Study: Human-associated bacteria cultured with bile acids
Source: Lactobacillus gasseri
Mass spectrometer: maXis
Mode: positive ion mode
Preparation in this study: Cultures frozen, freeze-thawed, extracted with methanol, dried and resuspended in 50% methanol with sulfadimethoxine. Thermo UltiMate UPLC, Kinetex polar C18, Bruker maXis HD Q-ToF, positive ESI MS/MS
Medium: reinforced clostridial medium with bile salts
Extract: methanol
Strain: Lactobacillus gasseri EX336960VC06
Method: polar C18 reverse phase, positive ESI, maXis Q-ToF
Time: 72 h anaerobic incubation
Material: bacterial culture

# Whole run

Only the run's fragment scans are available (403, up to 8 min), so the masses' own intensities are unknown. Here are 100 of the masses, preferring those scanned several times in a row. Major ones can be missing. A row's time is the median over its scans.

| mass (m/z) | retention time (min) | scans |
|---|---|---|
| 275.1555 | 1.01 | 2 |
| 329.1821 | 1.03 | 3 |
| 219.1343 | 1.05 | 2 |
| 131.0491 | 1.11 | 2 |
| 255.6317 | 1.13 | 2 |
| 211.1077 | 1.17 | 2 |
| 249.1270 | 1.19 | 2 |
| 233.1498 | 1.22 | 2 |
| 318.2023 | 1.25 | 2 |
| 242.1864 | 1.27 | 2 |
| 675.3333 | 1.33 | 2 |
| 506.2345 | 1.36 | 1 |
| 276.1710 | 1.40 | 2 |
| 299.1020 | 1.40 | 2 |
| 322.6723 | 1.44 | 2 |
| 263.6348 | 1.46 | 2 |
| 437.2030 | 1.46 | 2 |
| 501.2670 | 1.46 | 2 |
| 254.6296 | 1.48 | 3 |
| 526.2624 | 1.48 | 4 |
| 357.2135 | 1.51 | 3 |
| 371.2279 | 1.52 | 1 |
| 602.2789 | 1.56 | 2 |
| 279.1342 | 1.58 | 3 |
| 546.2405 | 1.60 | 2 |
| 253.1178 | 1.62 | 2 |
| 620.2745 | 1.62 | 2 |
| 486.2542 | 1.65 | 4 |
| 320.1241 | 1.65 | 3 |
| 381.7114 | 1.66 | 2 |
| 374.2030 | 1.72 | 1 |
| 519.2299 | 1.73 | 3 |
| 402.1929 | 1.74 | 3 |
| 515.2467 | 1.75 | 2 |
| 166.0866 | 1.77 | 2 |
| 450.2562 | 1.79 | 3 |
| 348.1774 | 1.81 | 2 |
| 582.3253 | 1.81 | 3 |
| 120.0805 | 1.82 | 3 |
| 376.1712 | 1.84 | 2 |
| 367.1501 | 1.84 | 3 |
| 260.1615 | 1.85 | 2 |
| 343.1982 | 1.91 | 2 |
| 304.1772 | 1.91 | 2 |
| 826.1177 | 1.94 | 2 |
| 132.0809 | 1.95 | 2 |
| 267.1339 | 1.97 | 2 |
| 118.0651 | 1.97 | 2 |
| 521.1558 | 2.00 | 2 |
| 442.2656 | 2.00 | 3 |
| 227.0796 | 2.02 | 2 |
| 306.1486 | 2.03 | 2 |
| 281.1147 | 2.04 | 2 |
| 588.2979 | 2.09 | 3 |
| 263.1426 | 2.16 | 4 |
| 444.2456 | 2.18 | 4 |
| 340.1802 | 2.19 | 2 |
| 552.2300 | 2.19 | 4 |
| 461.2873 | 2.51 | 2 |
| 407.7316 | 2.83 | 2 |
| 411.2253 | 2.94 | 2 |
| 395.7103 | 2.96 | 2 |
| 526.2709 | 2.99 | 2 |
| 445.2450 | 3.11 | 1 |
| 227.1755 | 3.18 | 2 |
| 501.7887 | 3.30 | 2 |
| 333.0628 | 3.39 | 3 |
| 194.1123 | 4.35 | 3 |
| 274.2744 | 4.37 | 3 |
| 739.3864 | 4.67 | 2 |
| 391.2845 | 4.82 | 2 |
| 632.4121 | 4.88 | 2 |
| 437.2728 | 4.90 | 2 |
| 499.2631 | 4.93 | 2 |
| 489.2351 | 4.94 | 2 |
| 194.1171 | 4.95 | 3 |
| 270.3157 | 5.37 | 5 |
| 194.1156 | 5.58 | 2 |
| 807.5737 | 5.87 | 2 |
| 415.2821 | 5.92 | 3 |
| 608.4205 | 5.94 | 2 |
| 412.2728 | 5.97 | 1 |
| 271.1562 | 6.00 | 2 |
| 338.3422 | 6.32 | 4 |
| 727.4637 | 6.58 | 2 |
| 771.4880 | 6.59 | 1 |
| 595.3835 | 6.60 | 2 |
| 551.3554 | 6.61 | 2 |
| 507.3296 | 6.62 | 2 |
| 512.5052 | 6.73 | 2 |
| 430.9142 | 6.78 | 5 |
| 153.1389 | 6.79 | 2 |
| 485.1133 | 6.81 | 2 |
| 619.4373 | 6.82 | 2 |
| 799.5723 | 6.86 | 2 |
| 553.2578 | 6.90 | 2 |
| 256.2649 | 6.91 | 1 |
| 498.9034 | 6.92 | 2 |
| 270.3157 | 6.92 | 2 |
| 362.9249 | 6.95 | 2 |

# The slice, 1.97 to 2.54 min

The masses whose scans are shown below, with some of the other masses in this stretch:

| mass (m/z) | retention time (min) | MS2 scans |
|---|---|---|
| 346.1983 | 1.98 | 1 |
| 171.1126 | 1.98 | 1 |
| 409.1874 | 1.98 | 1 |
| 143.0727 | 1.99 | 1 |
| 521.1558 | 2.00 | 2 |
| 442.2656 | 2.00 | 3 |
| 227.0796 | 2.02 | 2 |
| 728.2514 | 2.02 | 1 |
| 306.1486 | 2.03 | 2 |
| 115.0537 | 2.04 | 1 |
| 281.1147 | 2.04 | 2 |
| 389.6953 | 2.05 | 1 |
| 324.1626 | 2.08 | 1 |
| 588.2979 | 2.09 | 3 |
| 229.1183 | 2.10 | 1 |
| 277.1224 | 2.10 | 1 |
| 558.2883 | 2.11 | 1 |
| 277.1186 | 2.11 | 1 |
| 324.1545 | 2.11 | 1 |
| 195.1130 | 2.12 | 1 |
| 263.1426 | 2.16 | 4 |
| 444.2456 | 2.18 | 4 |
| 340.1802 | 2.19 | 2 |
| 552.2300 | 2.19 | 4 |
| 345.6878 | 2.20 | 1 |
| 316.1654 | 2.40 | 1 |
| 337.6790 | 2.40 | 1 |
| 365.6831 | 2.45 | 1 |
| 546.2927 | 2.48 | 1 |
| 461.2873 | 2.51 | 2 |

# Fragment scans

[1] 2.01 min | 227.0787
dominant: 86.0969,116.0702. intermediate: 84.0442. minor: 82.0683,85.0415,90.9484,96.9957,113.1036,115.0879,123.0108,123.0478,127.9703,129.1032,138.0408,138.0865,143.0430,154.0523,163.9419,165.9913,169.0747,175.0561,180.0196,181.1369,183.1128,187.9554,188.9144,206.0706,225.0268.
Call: Ion formula probably C11H12N2NaO2+. Another ion of the same compound would help confirm this.
Assigned peaks:
116.0702 C5H10NO2+
84.0442 C4H6NO+

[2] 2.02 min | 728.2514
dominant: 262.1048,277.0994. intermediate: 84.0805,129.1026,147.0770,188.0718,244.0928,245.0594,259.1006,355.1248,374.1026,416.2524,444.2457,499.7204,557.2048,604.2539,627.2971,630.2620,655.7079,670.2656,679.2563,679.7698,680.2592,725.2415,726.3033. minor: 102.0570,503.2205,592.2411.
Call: Low-mass fragments fit 129.1026 C6H13N2O+, 84.0805 C5H10N+. Commonly read as 84.0805 (lysine or pipecolate immonium), though other structures fit.

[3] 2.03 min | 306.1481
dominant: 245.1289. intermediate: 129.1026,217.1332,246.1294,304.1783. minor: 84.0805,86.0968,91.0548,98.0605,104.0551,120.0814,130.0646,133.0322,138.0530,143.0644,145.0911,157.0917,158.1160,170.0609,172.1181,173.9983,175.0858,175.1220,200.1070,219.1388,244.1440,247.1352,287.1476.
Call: Ion formula probably C12H24N3O4S+. This scan alone may not settle the call.

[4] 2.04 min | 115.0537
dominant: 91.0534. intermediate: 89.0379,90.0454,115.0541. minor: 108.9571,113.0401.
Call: Ion formula probably C9H7+. This scan alone may not settle the call.

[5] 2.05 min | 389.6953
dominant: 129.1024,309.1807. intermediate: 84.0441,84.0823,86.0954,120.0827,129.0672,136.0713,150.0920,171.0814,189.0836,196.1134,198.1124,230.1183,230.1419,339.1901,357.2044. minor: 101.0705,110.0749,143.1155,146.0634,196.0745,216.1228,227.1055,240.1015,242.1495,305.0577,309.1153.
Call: Low-mass fragments fit 150.0920 C9H12NO+, 129.1024 C6H13N2O+, 101.0705 C4H9N2O+, 86.0954 C5H12N+, 84.0441 C4H6NO+. Commonly read as 86.0954 (leucine or isoleucine immonium), 84.0441 (glutamate or glutamine fragment), though other structures fit.

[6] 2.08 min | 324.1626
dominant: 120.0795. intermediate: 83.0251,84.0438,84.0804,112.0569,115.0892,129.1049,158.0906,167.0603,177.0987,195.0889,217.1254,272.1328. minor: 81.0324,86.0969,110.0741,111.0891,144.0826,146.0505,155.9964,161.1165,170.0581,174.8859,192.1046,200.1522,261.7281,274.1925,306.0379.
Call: Low-mass fragments fit 86.0969 C5H12N+, 84.0804 C5H10N+, 84.0438 C4H6NO+. Commonly read as 84.0804 (lysine or pipecolate immonium), 84.0438 (glutamate or glutamine fragment), though other structures fit.

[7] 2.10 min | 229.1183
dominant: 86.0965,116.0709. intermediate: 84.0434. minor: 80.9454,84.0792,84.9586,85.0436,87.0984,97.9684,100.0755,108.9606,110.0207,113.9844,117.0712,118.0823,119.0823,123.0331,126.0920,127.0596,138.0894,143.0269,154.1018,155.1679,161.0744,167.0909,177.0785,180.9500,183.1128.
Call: Likely formula C10H16N2O4 ([M+H]+, ion C10H17N2O4+). Likely class: Carboxylic acids and derivatives.
Assigned peaks:
183.1128 C9H15N2O2+
116.0709 C5H10NO2+
86.0965 C5H12N+

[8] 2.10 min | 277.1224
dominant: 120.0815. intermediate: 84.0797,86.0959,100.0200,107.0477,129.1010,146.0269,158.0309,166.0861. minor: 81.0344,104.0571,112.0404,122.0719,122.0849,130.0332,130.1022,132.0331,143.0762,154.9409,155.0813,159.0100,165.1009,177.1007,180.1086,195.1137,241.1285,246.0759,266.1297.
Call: Low-mass fragments fit 120.0815 C8H10N+, 86.0959 C5H12N+, 81.0344 C5H5O+. Commonly read as 120.0815 (phenylalanine immonium), 86.0959 (leucine or isoleucine immonium), though other structures fit.

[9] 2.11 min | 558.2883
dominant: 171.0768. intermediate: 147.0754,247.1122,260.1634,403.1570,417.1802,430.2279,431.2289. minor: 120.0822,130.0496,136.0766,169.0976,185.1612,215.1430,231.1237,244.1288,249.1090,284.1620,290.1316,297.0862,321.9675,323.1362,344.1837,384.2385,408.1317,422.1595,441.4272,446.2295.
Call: Likely formula C23H39N7O9 ([M+H]+, ion C23H40N7O9+). This scan alone may not settle the call.
Assigned peaks:
446.2295 C21H30N6O5+•
403.1570 C14H23N6O8+
297.0862 C16H13N2O4+
290.1316 C6H20N5O8+
247.1122 C18H15O+
244.1288 C10H18N3O4+
215.1430 C15H19O+
171.0768 C7H11N2O3+
169.0976 C8H13N2O2+
136.0766 C8H10NO+
130.0496 C5H8NO3+

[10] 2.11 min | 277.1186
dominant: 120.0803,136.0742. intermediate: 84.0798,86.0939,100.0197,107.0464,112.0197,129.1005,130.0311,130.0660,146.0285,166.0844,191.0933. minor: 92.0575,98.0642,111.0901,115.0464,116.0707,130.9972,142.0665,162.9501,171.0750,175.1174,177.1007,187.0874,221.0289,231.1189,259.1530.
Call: Ion formula probably C14H17N2O4+.

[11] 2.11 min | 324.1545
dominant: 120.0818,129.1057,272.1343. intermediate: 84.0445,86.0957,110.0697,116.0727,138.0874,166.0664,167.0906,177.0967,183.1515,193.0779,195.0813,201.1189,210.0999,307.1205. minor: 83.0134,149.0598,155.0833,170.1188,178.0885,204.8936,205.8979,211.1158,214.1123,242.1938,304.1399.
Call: Low-mass fragments fit 86.0957 C5H12N+, 84.0445 C4H6NO+, 83.0134 C4H3O2+. Commonly read as 86.0957 (leucine or isoleucine immonium), 84.0445 (glutamate or glutamine fragment), though other structures fit.

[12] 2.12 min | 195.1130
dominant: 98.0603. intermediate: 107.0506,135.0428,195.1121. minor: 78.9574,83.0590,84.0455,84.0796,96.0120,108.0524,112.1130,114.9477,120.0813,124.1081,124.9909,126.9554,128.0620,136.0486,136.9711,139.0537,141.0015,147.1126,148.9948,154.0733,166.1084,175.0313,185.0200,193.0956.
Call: The ion is C10H15N2O2+. This scan alone may not settle the call.
Assigned peaks:
195.1121 C10H15N2O2+ precursor
120.0813 C8H10N+
112.1130 C7H14N+
98.0603 C5H8NO+

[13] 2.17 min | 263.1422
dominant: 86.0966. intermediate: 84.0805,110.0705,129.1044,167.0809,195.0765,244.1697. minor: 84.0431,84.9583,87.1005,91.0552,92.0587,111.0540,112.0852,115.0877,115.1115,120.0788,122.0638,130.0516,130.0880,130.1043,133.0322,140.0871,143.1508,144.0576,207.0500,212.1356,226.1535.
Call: Likely formula C11H22N2O3S ([M+H]+, ion C11H23N2O3S+).
Assigned peaks:
167.0809 C8H11N2O2+
133.0322 C5H9O2S+
122.0638 C4H12NOS+
115.1115 C7H15O+
86.0966 C5H12N+
84.0805 C5H10N+

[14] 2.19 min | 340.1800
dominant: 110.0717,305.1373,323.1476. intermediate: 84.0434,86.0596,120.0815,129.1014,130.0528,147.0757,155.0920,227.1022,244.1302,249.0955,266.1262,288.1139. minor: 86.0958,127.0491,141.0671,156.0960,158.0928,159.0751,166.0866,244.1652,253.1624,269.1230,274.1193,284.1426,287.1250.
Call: Low-mass fragments fit 155.0920 C6H11N4O+, 147.0757 C5H11N2O3+, 120.0815 C8H10N+, 86.0958 C5H12N+, 86.0596 C4H8NO+. Commonly read as 120.0815 (phenylalanine immonium), though other structures fit.

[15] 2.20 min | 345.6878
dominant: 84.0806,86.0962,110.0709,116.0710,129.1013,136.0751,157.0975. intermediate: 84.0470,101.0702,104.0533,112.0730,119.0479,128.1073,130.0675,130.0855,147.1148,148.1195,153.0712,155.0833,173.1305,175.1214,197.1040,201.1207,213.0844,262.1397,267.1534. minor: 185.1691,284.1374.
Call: Low-mass fragments fit 128.1073 C7H14NO+, 116.0710 C5H10NO2+, 110.0709 C5H8N3+, 101.0702 C4H9N2O+, 86.0962 C5H12N+, 84.0806 C5H10N+. Commonly read as 110.0709 (histidine immonium), 86.0962 (leucine or isoleucine immonium), 84.0806 (lysine or pipecolate immonium), though other structures fit.

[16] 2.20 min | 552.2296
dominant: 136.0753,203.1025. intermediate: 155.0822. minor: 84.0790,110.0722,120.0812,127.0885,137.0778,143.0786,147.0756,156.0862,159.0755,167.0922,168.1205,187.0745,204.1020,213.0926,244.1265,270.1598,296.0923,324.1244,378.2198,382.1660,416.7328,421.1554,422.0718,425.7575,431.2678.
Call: Likely formula C24H33N5O10 ([M+H]+, ion C24H34N5O10+). This scan alone may not settle the call.
Ranked candidates for C24H33N5O10 [M+H]+:
CC(NC(=O)C(N)CC(=O)O)C(=O)NC(Cc1ccc(O)cc1)C(=O)N1CCCC1C(=O)NC(CO)C(=O)O (0.49)
something else (0.51)
Assigned peaks:
421.1554 C15H25N4O10+
382.1660 C22H24NO5+
378.2198 C23H28N3O2+
324.1244 C19H18NO4+
270.1598 C16H20N3O+
244.1265 C5H18N5O6+
204.1020 C12H14NO2+
203.1025 C8H15N2O4+
187.0745 C12H11O2+
155.0822 C7H11N2O2+
147.0756 C5H11N2O3+
136.0753 C8H10NO+
120.0812 C8H10N+

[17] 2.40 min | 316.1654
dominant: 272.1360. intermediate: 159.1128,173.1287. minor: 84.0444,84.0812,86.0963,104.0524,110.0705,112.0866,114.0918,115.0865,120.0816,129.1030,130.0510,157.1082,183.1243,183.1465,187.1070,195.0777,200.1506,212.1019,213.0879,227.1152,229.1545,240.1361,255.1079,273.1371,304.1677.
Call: Low-mass fragments fit 129.1030 C6H13N2O+, 112.0866 C5H10N3+, 86.0963 C5H12N+.

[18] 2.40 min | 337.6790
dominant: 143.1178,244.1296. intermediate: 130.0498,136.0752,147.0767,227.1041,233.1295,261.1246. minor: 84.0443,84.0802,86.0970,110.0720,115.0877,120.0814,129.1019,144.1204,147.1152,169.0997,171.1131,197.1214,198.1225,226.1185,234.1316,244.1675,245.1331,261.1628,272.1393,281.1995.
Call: Low-mass fragments fit 130.0498 C5H8NO3+, 120.0814 C8H10N+, 86.0970 C5H12N+, 84.0802 C5H10N+, 84.0443 C4H6NO+.

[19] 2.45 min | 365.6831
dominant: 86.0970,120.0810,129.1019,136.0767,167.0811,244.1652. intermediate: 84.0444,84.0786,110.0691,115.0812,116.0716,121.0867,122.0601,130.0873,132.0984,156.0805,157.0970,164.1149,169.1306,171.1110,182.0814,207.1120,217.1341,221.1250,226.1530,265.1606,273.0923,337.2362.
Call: Low-mass fragments fit 156.0805 C11H10N+, 120.0810 C8H10N+, 86.0970 C5H12N+, 84.0444 C4H6NO+. Commonly read as 120.0810 (phenylalanine immonium), 86.0970 (leucine or isoleucine immonium), 84.0444 (glutamate or glutamine fragment), though other structures fit.

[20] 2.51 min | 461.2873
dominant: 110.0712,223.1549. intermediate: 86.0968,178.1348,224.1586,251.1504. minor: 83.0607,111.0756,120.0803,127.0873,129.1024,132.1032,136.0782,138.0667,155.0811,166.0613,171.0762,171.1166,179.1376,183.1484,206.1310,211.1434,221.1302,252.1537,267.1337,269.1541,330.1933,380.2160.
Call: Low-mass fragments fit 129.1024 C6H13N2O+, 120.0803 C8H10N+, 86.0968 C5H12N+. Commonly read as 86.0968 (leucine or isoleucine immonium), though other structures fit.

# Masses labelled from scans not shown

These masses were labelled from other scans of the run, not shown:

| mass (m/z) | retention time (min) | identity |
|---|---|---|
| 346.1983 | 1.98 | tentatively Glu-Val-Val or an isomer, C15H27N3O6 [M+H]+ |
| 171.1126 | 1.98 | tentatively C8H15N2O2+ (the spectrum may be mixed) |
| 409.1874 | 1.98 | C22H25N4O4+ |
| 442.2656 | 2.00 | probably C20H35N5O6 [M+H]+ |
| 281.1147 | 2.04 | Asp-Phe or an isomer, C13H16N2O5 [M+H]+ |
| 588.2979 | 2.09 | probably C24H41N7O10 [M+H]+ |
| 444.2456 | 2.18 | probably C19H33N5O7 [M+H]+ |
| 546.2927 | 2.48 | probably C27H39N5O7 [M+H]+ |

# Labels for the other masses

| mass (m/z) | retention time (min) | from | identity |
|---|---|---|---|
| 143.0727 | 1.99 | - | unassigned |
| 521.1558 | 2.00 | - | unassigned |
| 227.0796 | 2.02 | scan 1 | tentatively C11H12N2NaO2+ |
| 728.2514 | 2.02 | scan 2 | unassigned |
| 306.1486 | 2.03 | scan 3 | tentatively C12H24N3O4S+ |
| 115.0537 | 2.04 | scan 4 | tentatively C9H7+ |
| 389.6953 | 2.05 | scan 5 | unassigned |
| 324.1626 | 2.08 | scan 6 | unassigned |
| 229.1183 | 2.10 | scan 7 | probably C10H16N2O4 [M+H]+ |
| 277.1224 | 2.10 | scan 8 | unassigned |
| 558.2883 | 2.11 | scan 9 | probably C23H39N7O9 [M+H]+ |
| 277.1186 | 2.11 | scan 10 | tentatively C14H17N2O4+ |
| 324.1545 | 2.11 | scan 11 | unassigned |
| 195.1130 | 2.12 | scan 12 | probably C10H15N2O2+ |
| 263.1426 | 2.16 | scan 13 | probably C11H22N2O3S [M+H]+ |
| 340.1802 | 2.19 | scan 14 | unassigned |
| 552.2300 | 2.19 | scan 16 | probably C24H33N5O10 [M+H]+ |
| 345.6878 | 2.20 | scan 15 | unassigned |
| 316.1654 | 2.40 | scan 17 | unassigned |
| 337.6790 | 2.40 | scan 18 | unassigned |
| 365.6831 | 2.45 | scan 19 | unassigned |
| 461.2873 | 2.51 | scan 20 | unassigned |